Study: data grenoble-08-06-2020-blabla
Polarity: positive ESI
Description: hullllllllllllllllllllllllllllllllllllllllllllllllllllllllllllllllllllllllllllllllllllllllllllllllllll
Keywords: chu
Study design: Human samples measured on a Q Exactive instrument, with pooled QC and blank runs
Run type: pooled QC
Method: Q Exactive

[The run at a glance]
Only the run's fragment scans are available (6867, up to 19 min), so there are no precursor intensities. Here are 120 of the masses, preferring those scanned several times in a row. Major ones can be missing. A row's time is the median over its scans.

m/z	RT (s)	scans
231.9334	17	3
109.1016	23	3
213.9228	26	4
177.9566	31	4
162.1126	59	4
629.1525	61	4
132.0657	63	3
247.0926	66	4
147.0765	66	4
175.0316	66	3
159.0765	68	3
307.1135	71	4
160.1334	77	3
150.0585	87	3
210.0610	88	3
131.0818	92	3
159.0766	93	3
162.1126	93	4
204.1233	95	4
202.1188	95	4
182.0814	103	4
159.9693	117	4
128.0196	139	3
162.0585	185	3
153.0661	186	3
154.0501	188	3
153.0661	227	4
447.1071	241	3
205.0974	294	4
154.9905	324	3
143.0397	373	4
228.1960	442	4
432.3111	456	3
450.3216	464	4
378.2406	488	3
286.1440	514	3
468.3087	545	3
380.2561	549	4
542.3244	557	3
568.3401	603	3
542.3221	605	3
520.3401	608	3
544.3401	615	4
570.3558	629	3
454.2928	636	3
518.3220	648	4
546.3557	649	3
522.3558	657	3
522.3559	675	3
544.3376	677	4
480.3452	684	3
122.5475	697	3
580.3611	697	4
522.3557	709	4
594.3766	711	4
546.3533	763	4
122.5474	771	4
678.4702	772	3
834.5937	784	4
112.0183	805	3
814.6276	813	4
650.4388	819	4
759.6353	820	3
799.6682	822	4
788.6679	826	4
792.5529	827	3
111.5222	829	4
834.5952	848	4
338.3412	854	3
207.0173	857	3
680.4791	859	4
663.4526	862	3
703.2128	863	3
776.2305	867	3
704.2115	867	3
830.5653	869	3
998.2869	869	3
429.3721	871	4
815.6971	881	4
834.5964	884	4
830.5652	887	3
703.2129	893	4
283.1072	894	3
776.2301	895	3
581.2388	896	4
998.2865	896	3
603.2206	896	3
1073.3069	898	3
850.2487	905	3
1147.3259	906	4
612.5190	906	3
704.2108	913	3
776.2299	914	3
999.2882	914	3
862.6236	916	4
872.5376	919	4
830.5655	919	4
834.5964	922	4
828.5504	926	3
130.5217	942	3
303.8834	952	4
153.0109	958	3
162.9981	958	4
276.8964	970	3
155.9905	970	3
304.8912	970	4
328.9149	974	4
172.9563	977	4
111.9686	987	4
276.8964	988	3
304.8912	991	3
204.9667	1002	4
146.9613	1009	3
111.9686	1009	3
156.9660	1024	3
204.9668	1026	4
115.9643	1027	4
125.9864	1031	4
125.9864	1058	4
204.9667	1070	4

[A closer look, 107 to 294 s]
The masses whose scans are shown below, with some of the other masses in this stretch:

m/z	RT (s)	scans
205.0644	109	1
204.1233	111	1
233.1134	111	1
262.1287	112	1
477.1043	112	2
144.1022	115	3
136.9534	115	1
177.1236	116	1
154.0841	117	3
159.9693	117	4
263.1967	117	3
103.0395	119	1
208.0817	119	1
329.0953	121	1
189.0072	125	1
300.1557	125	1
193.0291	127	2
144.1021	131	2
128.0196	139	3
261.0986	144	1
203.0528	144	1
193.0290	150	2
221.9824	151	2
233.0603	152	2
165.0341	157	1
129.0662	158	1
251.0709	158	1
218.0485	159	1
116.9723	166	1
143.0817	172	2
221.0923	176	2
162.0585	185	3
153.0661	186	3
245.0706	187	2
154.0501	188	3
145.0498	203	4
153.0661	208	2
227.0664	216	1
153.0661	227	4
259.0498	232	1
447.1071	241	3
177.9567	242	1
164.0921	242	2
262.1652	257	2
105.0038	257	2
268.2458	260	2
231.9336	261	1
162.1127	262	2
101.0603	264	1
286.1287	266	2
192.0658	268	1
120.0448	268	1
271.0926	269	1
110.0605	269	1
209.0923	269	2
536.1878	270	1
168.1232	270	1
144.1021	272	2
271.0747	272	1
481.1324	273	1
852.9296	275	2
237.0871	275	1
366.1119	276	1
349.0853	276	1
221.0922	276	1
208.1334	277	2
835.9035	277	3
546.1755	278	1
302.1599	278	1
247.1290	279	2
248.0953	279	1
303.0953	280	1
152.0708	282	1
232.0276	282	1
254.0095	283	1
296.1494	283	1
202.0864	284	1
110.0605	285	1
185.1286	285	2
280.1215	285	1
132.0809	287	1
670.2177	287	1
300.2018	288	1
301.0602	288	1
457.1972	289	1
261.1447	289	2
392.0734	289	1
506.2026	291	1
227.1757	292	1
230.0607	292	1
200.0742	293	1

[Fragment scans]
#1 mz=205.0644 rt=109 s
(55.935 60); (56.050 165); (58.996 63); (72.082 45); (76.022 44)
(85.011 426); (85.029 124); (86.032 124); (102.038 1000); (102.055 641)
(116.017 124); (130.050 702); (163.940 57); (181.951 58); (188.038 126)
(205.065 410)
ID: The ion is C7H13N2O3S+. Confidence 0.99. Likely class: Carboxylic acids and derivatives.
Chance of each structure for C7H12N2O3S [M+H]+: 2-[(2-methyl-1,3-thiazolidine-4-carbonyl)amino]acetic acid, CC1NC(C(=O)NCC(=O)O)CS1 (0.18); C=CSCC(N)C(=O)NCC(=O)O (in silico) (0.08); other (0.74)
Peak formulas, by exact mass: m/z 56.050 C3H6N+; m/z 58.996 C2H3S+; m/z 72.082 C4H10N+; m/z 76.022 C2H6NS+; m/z 85.011 C4H5S+; m/z 85.029 C4H5O2+; m/z 102.038 C4H8NS+; m/z 102.055 C4H8NO2+; m/z 116.017 C4H6NOS+ (C3H7NO2 lost); m/z 130.050 C5H8NO3+ (C2H5NS lost); m/z 188.038 C7H10NO3S+ (NH3 lost); m/z 205.065 C7H13N2O3S+ (precursor)

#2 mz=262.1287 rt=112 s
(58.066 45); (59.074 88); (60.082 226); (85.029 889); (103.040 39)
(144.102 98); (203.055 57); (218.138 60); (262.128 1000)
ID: Lipid: CAR 4:1;O2 (C11H19NO6, [M+H]+). The places of the oxygens and of any double bond are not determined.
Peak formulas, by exact mass: m/z 58.066 C3H8N+; m/z 60.082 C3H10N+; m/z 85.029 C4H5O2+; m/z 103.040 C4H7O3+; m/z 144.102 C7H14NO2+; m/z 203.055 C8H11O6+ (C3H9N lost); m/z 262.128 C11H20NO6+ (precursor)

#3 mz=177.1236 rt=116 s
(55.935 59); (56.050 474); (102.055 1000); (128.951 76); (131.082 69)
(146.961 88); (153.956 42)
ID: The ion is C7H17N2O3+. Confidence 0.98. Likely class: Carboxylic acids and derivatives.
Peak formulas, by exact mass: m/z 56.050 C3H6N+; m/z 102.055 C4H8NO2+ (C3H9NO lost); m/z 131.082 C5H11N2O2+ (C2H6O lost)

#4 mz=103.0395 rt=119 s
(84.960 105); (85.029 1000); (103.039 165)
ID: Ion C4H7O3+, likely [M+H]+ of C4H6O3; structure open. Confidence 0.93.
Chance of each structure for C4H6O3 [M+H]+: Acetoacetic acid, CC(=O)CC(=O)O (0.09); 3-hydroxyoxolan-2-one, O=C1OCCC1O (0.06); O=C1CC(O)CO1 (0.04); other (0.81)
Peak formulas, by exact mass: m/z 85.029 C4H5O2+ (H2O lost); m/z 103.039 C4H7O3+ (precursor)

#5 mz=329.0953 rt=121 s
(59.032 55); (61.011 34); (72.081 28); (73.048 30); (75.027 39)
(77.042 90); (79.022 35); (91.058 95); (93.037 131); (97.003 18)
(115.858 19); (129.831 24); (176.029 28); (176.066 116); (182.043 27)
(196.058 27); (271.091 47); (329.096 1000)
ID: Best ion formula, uncertain: C11H18N2NaO8+. Another ion of the same compound would help confirm this.

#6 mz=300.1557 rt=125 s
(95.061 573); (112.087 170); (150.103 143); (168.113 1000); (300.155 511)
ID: Ion C13H22N3O5+, likely [M+H]+ of C13H21N3O5; structure open. Confidence 0.92.
Chance of each structure for C13H21N3O5 [M+H]+: CCC(=O)NCCc1cn(C2OC(CO)C(O)C2O)cn1 (0.35); other (0.65)
Peak formulas, by exact mass: m/z 95.061 C5H7N2+; m/z 112.087 C5H10N3+; m/z 150.103 C8H12N3+; m/z 168.113 C8H14N3O+; m/z 300.155 C13H22N3O5+ (precursor)

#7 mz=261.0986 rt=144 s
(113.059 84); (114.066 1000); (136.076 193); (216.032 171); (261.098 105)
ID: Ion C12H13N4O3+, likely [M+H]+ of C12H12N4O3; structure open. Confidence 0.78.
Chance of each structure for C12H12N4O3 [M+H]+: CN1C(N)=NC(=O)C1C1(O)C(=O)Nc2ccccc21 (0.36); other (0.64)
Peak formulas, by exact mass: m/z 114.066 C4H8N3O+; m/z 136.076 C8H10NO+; m/z 261.098 C12H13N4O3+ (precursor)

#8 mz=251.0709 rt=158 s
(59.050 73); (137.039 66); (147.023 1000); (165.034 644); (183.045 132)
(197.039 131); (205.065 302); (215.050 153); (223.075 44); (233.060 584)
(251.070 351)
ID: Level 4: C16H11O3+.
Peak formulas, by exact mass: m/z 183.045 C12H7O2+ (C4H4O lost); m/z 205.065 C15H9O+ (CH2O2 lost); m/z 233.060 C16H9O2+ (H2O lost); m/z 251.070 C16H11O3+ (precursor)

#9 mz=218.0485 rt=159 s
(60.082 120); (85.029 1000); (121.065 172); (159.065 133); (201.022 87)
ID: Best ion formula, uncertain: C8H12NO4S+. Another ion of the same compound would help confirm this. Confidence 0.72.
Peak formulas, by exact mass: m/z 85.029 C4H5O2+; m/z 121.065 C8H9O+ (H3NO3S lost); m/z 159.065 C7H11O4+ (CHNS lost); m/z 201.022 C8H9O4S+ (NH3 lost)

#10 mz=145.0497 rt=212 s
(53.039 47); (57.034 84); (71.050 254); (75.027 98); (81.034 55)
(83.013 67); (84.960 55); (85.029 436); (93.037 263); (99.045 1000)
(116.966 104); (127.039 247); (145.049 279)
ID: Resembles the [M+H-H2O]+ spectrum of Monomethyl glutaric acid (COC(=O)CCCC(=O)O, m/z 129.0546); the precursor differs by +O. (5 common, 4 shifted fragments) That gives C6H9O4+. The formula is firmer than the structure.
Peak formulas, by exact mass: m/z 53.039 C4H5+ (C2H4O4 lost); m/z 57.034 C3H5O+ (C3H4O3 lost); m/z 71.050 C4H7O+ (C2H2O3 lost); m/z 81.034 C5H5O+ (CH2O2 + H2O lost); m/z 85.029 C4H5O2+ (C2H4O2 lost); m/z 99.045 C5H7O2+ (CH2O2 lost); m/z 127.039 C6H7O3+ (H2O lost); m/z 145.049 C6H9O4+ (precursor)

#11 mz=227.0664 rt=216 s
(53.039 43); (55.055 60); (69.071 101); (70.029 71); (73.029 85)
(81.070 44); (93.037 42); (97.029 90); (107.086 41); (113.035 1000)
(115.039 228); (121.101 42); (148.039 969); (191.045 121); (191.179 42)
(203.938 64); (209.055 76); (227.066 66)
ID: Ion C9H11N2O5+, likely [M+H]+ of C9H10N2O5; structure open. Confidence 0.78.
Chance of each structure for C9H10N2O5 [M+H]+: O=c1ccn(C2=CC(O)C(CO)O2)c(=O)[nH]1 (0.16); O=c1ccn(C2OC(CO)=CC2O)c(=O)[nH]1 (0.12); O=c1ccn2c(n1)OCC1OC2C(O)C1O (0.04); O=c1ccn2c(n1)OC1C(CO)OC2C1O (0.03); other (0.65)
Peak formulas, by exact mass: m/z 53.039 C4H5+; m/z 55.055 C4H7+; m/z 69.071 C5H9+; m/z 70.029 C3H4NO+; m/z 73.029 C3H5O2+; m/z 81.070 C6H9+; m/z 97.029 C5H5O2+; m/z 107.086 C8H11+; m/z 113.035 C4H5N2O2+; m/z 148.039 C8H6NO2+ (CH5NO3 lost); m/z 227.066 C9H11N2O5+ (precursor)

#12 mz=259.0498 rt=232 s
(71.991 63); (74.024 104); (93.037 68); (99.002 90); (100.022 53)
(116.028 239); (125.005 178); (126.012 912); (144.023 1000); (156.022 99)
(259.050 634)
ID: Ion C8H11N4O4S+, likely [M+H]+ of C8H10N4O4S; structure open. Confidence 0.95.
Chance of each structure for C8H10N4O4S [M+H]+: CON=C(C(=O)NCC(=O)O)c1csc(N)n1 (in silico) (0.20); Nc1nc(C(C=O)=NOCC(N)C(=O)O)cs1 (0.04); other (0.76)
Peak formulas, by exact mass: m/z 71.991 C2H2NS+; m/z 74.024 C2H4NO2+; m/z 99.002 C3H3N2S+; m/z 100.022 C4H6NS+; m/z 116.028 C3H6N3S+; m/z 125.005 C4H3N3S+•; m/z 126.012 C4H4N3S+; m/z 144.023 C4H6N3OS+; m/z 259.050 C8H11N4O4S+ (precursor)

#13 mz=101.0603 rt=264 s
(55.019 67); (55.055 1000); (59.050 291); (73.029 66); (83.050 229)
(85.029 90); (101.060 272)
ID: Ion C5H9O2+, likely [M+H]+ of C5H8O2; structure open. Confidence 0.96. Likely class: Lactones.
Chance of each structure for C5H8O2 [M+H]+: 5-valerolactone, O=C1CCCCO1 (0.48); pent-2-enoic acid, CCC=CC(=O)O (0.09); 4-ethyloxetan-2-one, CCC1CC(=O)O1 (0.05); other (0.38)
Peak formulas, by exact mass: m/z 55.019 C3H3O+ (C2H6O lost); m/z 55.055 C4H7+ (CH2O2 lost); m/z 59.050 C3H7O+ (C2H2O lost); m/z 73.029 C3H5O2+ (C2H4 lost); m/z 83.050 C5H7O+ (H2O lost); m/z 85.029 C4H5O2+ (CH4 lost); m/z 101.060 C5H9O2+ (precursor)

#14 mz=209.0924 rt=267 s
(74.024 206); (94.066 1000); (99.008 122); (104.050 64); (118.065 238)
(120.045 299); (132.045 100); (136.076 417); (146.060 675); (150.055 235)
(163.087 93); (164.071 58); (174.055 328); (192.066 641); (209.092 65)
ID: [M+H]+, C10H12N2O3, Nc1ccccc1C(=O)CC(N)C(=O)O, Kynurenine [level 2]. Belongs to Organic oxygen compounds / Organooxygen compounds.
Peak formulas, by exact mass: m/z 74.024 C2H4NO2+; m/z 94.066 C6H8N+ from *c1ccccc1N; m/z 99.008 C4H3O3+; m/z 104.050 C7H6N+; m/z 118.065 C8H8N+ (C2H5NO3 lost); m/z 120.045 C7H6NO+ from *C(=O)c1ccccc1N; m/z 132.045 C8H6NO+ (C2H7NO2 lost); m/z 136.076 C8H10NO+ from *CC(=O)c1ccccc1N; m/z 146.060 C9H8NO+ (CH5NO2 lost); m/z 150.055 C8H8NO2+ (C2H5NO lost); m/z 163.087 C9H11N2O+ (CH2O2 lost); m/z 164.071 C9H10NO2+ (CH3NO lost); m/z 174.055 C10H8NO2+ (H2O + NH3 lost); m/z 192.066 C10H10NO3+ (NH3 lost); m/z 209.092 C10H13N2O3+ (precursor)

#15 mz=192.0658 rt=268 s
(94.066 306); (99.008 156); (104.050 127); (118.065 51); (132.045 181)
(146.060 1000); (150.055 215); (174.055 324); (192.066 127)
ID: Appears at about the same time as scan 14, and the two masses fit one molecule, C10H12N2O3, as [M+H]+ there and [M+H-NH3]+ here. That would make the ion C10H10NO3+.
Peak formulas, by exact mass: m/z 94.066 C6H8N+ (C4H2O3 lost); m/z 99.008 C4H3O3+ (C6H7N lost); m/z 104.050 C7H6N+ (C3H4O3 lost); m/z 118.065 C8H8N+ (C2H2O3 lost); m/z 132.045 C8H6NO+ (C2H4O2 lost); m/z 146.060 C9H8NO+ (CH2O2 lost); m/z 150.055 C8H8NO2+ (C2H2O lost); m/z 174.055 C10H8NO2+ (H2O lost); m/z 192.066 C10H10NO3+ (precursor)

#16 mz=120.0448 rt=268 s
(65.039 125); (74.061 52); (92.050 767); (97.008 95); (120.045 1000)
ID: The ion is C7H6NO+. Possibly formed in the source. Confidence 0.97.
Peak formulas, by exact mass: m/z 65.039 C5H5+ (C2HNO lost); m/z 92.050 C6H6N+ (CO lost); m/z 120.045 C7H6NO+ (precursor)

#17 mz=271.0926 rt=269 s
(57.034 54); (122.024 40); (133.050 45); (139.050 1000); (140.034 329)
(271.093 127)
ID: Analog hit: Nicotinamide riboside | NC(=O)c1ccc[n+](C2OC(CO)C(O)C2O)c1 | [M]+ | delta +15.9949 | +O. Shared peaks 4, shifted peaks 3. That gives C11H15N2O6+. The formula is firmer than the structure.
Peak formulas, by exact mass: m/z 57.034 C3H5O+; m/z 122.024 C6H4NO2+; m/z 139.050 C6H7N2O2+; m/z 271.093 C11H15N2O6+ (precursor)

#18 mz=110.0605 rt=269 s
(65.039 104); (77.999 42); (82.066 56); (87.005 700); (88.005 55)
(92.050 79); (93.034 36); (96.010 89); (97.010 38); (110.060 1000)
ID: Ion C6H8NO+, likely [M+H]+ of C6H7NO; structure open.

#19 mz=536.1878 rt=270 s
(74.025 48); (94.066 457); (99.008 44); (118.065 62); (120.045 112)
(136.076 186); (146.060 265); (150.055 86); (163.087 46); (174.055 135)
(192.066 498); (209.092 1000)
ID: Level 4: C23H24F3N7O5 | [M+H]+.
Peak formulas, by exact mass: m/z 74.025 C2H4NO2+; m/z 99.008 C4H3O3+; m/z 118.065 C8H8N+; m/z 120.045 C7H6NO+; m/z 136.076 C8H10NO+; m/z 146.060 C9H8NO+; m/z 150.055 C8H8NO2+; m/z 163.087 C9H11N2O+; m/z 209.092 C10H13N2O3+

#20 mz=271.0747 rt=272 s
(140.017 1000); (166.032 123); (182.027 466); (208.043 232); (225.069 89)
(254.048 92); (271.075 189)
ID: The ion is C11H15N2O4S+. Confidence 1.00. Likely class: Carboxylic acids and derivatives.
Peak formulas, by exact mass: m/z 140.017 C6H6NOS+; m/z 166.032 C8H8NOS+; m/z 182.027 C8H8NO2S+ (C3H7NO2 lost); m/z 208.043 C10H10NO2S+ (CH5NO2 lost); m/z 225.069 C10H13N2O2S+ (CH2O2 lost); m/z 254.048 C11H12NO4S+ (NH3 lost); m/z 271.075 C11H15N2O4S+ (precursor)

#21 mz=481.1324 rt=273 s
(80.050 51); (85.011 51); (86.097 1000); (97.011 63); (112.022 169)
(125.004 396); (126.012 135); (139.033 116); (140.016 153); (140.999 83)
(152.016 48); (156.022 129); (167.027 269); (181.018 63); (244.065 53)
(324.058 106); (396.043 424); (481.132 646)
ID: The ion is C19H25N6O5S2+. Confidence 1.00. Likely class: Lactams.
Peak formulas, by exact mass: m/z 80.050 C5H6N+; m/z 85.011 C4H5S+; m/z 86.097 C5H12N+; m/z 97.011 C5H5S+; m/z 112.022 C5H6NS+; m/z 125.004 C4H3N3S+•; m/z 126.012 C4H4N3S+; m/z 139.033 C6H7N2S+; m/z 140.016 C6H6NOS+; m/z 156.022 C5H6N3OS+; m/z 167.027 C7H7N2OS+; m/z 181.018 C6H5N4OS+; m/z 244.065 C10H14NO4S+; m/z 324.058 C17H12N2O3S+•; m/z 396.043 C14H14N5O5S2+ (C5H11N lost); m/z 481.132 C19H25N6O5S2+ (precursor)

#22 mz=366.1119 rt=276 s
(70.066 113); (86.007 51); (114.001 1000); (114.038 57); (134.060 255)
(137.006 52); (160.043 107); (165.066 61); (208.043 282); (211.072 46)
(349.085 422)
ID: Neutral formula C16H19N3O5S ([M+H]+); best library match Amoxicillin, SMILES CC1(C)SC2C(NC(=O)C(N)c3ccc(O)cc3)C(=O)N2C1C(=O)O. Compound class: Organoheterocyclic compounds > Lactams.
Peak formulas, by exact mass: m/z 70.066 C4H8N+; m/z 86.007 C3H4NS+; m/z 114.001 C4H4NOS+; m/z 114.038 C5H8NS+; m/z 134.060 C8H8NO+; m/z 137.006 C7H5OS+; m/z 160.043 C6H10NO2S+; m/z 165.066 C8H9N2O2+ from *NC(=O)C(N)c1ccc(O)cc1; m/z 208.043 C10H10NO2S+; m/z 211.072 C9H11N2O4+

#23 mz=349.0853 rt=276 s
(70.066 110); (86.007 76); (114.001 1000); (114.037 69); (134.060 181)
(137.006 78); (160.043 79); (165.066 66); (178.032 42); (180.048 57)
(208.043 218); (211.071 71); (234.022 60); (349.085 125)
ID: Appears at about the same time as scan 22, and the two masses fit one molecule, C16H19N3O5S, as [M+H]+ there and [M+H-NH3]+ here. That would make the ion C16H17N2O5S+.
Peak formulas, by exact mass: m/z 70.066 C4H8N+; m/z 86.007 C3H4NS+; m/z 114.001 C4H4NOS+; m/z 114.037 C5H8NS+; m/z 134.060 C8H8NO+; m/z 137.006 C7H5OS+; m/z 160.043 C6H10NO2S+; m/z 165.066 C8H9N2O2+; m/z 178.032 C9H8NOS+; m/z 180.048 C9H10NOS+; m/z 208.043 C10H10NO2S+; m/z 211.071 C9H11N2O4+; m/z 234.022 C11H8NO3S+; m/z 349.085 C16H17N2O5S+ (precursor)

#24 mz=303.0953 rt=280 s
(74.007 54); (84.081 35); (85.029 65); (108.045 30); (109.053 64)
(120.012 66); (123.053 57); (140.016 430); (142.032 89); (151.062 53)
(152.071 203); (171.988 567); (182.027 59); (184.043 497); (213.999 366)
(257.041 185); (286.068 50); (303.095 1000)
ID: The ion is C13H16N2NaO5+. Another ion of the same compound would help confirm this.

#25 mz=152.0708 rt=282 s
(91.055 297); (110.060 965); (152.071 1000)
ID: The ion is C8H10NO2+. Possibly formed in the source. Confidence 1.00.
Peak formulas, by exact mass: m/z 91.055 C7H7+ (CH3NO2 lost); m/z 110.060 C6H8NO+ (C2H2O lost); m/z 152.071 C8H10NO2+ (precursor)

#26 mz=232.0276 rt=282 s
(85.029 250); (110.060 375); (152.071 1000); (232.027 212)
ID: The ion is C8H10NO5S+. Confidence 1.00. Likely class: Organic sulfuric acids and derivatives.
Peak formulas, by exact mass: m/z 85.029 C4H5O2+; m/z 110.060 C6H8NO+; m/z 152.071 C8H10NO2+ (SO3 lost); m/z 232.027 C8H10NO5S+ (precursor)

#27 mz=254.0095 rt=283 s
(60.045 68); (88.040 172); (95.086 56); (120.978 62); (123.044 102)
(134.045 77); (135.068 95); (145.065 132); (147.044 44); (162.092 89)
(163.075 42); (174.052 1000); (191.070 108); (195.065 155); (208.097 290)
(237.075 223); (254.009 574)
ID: Tentatively Paracetamol sulfate, CC(=O)Nc1ccc(OS(=O)(=O)O)cc1 (C8H9NO5S, [M+Na]+). Confidence 0.65. Likely class: Organic sulfuric acids and derivatives. A better scan would help confirm this.
Chance of each structure for C8H9NO5S [M+Na]+: Paracetamol sulfate, CC(=O)Nc1ccc(OS(=O)(=O)O)cc1 (0.65); other (0.35)
Peak formulas, by exact mass: m/z 60.045 C2H6NO+; m/z 88.040 C3H6NO2+; m/z 123.044 C7H7O2+; m/z 134.045 C4H8NO4+; m/z 174.052 C8H9NNaO2+ (SO3 lost); m/z 254.009 C8H9NNaO5S+ (precursor)

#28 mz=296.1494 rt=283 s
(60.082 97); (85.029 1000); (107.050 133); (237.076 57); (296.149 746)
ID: The ion is C15H22NO5+. Confidence 1.00. Likely class: Fatty Acyls.
Peak formulas, by exact mass: m/z 60.082 C3H10N+; m/z 85.029 C4H5O2+; m/z 107.050 C7H7O+; m/z 237.076 C12H13O5+ (C3H9N lost); m/z 296.149 C15H22NO5+ (precursor)

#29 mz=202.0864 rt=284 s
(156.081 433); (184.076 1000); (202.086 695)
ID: C12H12NO2+ fits the precursor's mass; [M+H]+ of C12H11NO2. Structure not assigned.
Peak formulas, by exact mass: m/z 156.081 C11H10N+ (CH2O2 lost); m/z 184.076 C12H10NO+ (H2O lost); m/z 202.086 C12H12NO2+ (precursor)

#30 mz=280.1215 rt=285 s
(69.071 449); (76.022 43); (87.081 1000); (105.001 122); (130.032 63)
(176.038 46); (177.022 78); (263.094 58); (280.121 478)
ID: The ion is C11H22NO5S+. Confidence 1.00. Likely class: Carboxylic acids and derivatives.
Peak formulas, by exact mass: m/z 69.071 C5H9+; m/z 76.022 C2H6NS+; m/z 87.081 C5H11O+; m/z 105.001 C3H5O2S+; m/z 130.032 C5H8NOS+; m/z 176.038 C6H10NO3S+; m/z 177.022 C6H9O4S+; m/z 280.121 C11H22NO5S+ (precursor)

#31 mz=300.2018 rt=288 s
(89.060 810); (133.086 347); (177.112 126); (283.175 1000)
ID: Best structure, with high confidence: Hexaethylene glycol, OCCOCCOCCOCCOCCOCCO (C12H26O7, [M+NH4]+). Confidence 0.93. Likely class: Organooxygen compounds.
Chance of each structure for C12H26O7 [M+NH4]+: Hexaethylene glycol, OCCOCCOCCOCCOCCOCCO (0.93); other (0.07)
Peak formulas, by exact mass: m/z 89.060 C4H9O2+ from *CCOCCO; m/z 133.086 C6H13O3+ from *CCOCCOCCO; m/z 283.175 C12H27O7+ (NH3 lost)

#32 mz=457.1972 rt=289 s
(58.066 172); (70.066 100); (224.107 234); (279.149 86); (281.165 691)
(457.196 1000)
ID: Ion C24H29N2O7+, likely [M+H]+ of C24H28N2O7; structure open. Confidence 0.91. Likely class: Organooxygen compounds.
Chance of each structure for C24H28N2O7 [M+H]+: 8-hydroxymianserin glucuronide, CN1CCN2c3ccc(OC4OC(C(=O)O)C(O)C(O)C4O)cc3Cc3ccccc3C2C1 (0.48); CN1CCN2c3ccccc3Cc3cc(OC4OC(C(=O)O)C(O)C(O)C4O)ccc3C2C1 (0.14); other (0.38)
Peak formulas, by exact mass: m/z 58.066 C3H8N+; m/z 70.066 C4H8N+; m/z 281.165 C18H21N2O+; m/z 457.196 C24H29N2O7+ (precursor)

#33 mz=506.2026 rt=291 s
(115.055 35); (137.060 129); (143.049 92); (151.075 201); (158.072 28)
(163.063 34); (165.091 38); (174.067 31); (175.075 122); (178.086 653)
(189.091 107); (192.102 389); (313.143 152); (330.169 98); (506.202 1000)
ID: Ion C25H32NO10+, likely [M+H]+ of C25H31NO10; structure open. Confidence 1.00. Likely class: Isoquinolines and derivatives.
Peak formulas, by exact mass: m/z 115.055 C9H7+; m/z 137.060 C8H9O2+; m/z 143.049 C10H7O+; m/z 151.075 C9H11O2+; m/z 165.091 C10H13O2+; m/z 175.075 C11H11O2+; m/z 178.086 C10H12NO2+; m/z 189.091 C12H13O2+; m/z 192.102 C11H14NO2+; m/z 330.169 C16H26O7+•; m/z 506.202 C25H32NO10+ (precursor)

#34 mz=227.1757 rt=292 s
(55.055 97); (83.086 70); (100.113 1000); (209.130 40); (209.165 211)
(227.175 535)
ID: The ion is C12H23N2O2+. Confidence 1.00.
Peak formulas, by exact mass: m/z 55.055 C4H7+; m/z 83.086 C6H11+; m/z 100.113 C6H14N+; m/z 209.165 C12H21N2O+ (H2O lost); m/z 227.175 C12H23N2O2+ (precursor)

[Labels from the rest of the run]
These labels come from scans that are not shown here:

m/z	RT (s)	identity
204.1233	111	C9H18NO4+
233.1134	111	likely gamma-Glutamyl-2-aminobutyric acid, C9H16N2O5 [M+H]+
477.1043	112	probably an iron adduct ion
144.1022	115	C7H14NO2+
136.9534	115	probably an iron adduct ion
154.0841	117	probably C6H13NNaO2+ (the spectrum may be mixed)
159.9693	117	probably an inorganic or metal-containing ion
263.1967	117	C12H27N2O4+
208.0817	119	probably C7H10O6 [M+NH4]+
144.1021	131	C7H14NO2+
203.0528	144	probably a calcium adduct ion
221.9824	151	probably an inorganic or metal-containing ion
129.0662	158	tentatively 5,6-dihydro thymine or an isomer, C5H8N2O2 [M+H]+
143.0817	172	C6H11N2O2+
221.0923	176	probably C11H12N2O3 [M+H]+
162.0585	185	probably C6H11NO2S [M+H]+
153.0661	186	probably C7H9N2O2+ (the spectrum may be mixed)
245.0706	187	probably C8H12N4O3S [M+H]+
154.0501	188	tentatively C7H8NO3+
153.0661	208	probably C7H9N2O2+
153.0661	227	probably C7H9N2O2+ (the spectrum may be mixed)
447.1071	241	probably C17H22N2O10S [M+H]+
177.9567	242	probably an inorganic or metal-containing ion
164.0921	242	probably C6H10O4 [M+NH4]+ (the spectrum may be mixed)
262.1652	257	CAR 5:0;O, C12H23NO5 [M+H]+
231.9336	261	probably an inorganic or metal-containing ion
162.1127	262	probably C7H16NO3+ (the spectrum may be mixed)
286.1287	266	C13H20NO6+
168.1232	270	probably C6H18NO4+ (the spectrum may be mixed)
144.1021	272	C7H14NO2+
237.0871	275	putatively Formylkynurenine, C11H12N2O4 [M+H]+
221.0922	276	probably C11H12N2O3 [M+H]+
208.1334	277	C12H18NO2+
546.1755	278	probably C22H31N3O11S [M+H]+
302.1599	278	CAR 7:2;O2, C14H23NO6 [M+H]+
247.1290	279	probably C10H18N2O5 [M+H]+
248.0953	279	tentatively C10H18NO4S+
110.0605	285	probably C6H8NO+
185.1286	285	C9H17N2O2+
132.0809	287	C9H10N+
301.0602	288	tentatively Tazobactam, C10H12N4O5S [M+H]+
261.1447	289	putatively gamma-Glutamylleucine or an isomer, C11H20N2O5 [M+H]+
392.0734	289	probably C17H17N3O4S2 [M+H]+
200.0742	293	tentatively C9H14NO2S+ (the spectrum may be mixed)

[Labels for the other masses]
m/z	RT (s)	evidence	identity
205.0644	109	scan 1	C7H13N2O3S+
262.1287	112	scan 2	CAR 4:1;O2, C11H19NO6 [M+H]+
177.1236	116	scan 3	C7H17N2O3+
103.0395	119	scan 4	probably C4H6O3 [M+H]+
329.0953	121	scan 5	tentatively C11H18N2NaO8+
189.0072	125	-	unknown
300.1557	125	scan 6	probably C13H21N3O5 [M+H]+
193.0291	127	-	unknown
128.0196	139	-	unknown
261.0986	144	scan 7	probably C12H12N4O3 [M+H]+
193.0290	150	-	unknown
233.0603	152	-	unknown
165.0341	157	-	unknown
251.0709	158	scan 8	C16H11O3+
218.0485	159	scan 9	tentatively C8H12NO4S+
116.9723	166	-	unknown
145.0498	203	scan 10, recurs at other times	C6H9O4+ (perhaps background, or a peak's tail)
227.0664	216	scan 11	probably C9H10N2O5 [M+H]+
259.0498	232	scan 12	probably C8H10N4O4S [M+H]+
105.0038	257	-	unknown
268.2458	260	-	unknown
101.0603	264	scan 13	probably C5H8O2 [M+H]+
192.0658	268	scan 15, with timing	probably [M+H-NH3]+ of the molecule that gives 209.0923 (putatively Kynurenine)
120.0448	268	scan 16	C7H6NO+
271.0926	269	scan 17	C11H15N2O6+
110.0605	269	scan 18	probably C6H7NO [M+H]+
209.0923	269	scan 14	putatively Kynurenine, C10H12N2O3 [M+H]+
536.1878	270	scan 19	probably C23H24F3N7O5 [M+H]+
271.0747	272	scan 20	C11H15N2O4S+
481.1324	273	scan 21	C19H25N6O5S2+
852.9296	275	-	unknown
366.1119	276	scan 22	putatively Amoxicillin, C16H19N3O5S [M+H]+
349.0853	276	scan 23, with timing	probably [M+H-NH3]+ of the molecule that gives 366.1119 (putatively Amoxicillin)
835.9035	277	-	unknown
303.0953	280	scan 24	probably C13H16N2NaO5+
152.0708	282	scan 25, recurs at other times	C8H10NO2+ (perhaps background, or a peak's tail)
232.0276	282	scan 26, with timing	probably [M+H]+ of the molecule that gives 254.0095 (tentatively Paracetamol sulfate)
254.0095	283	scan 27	tentatively Paracetamol sulfate, C8H9NO5S [M+Na]+
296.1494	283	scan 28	C15H22NO5+
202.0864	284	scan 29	probably C12H11NO2 [M+H]+
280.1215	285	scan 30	C11H22NO5S+
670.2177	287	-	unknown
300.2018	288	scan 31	Hexaethylene glycol, C12H26O7 [M+NH4]+, usually a lab contaminant
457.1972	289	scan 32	probably C24H28N2O7 [M+H]+
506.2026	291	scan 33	probably C25H31NO10 [M+H]+
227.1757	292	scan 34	C12H23N2O2+
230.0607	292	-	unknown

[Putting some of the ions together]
- At 269 s, 2 masses probably come from one molecule, putatively Kynurenine (C10H12N2O3): 209.0923 [M+H]+ and 192.0658 [M+H-NH3]+.
- At 276 s, 2 masses probably come from one molecule, putatively Amoxicillin (C16H19N3O5S): 366.1119 [M+H]+ and 349.0853 [M+H-NH3]+.
- At 283 s, 2 masses probably come from one molecule, tentatively Paracetamol sulfate (C8H9NO5S): 254.0095 [M+Na]+ and 232.0276 [M+H]+.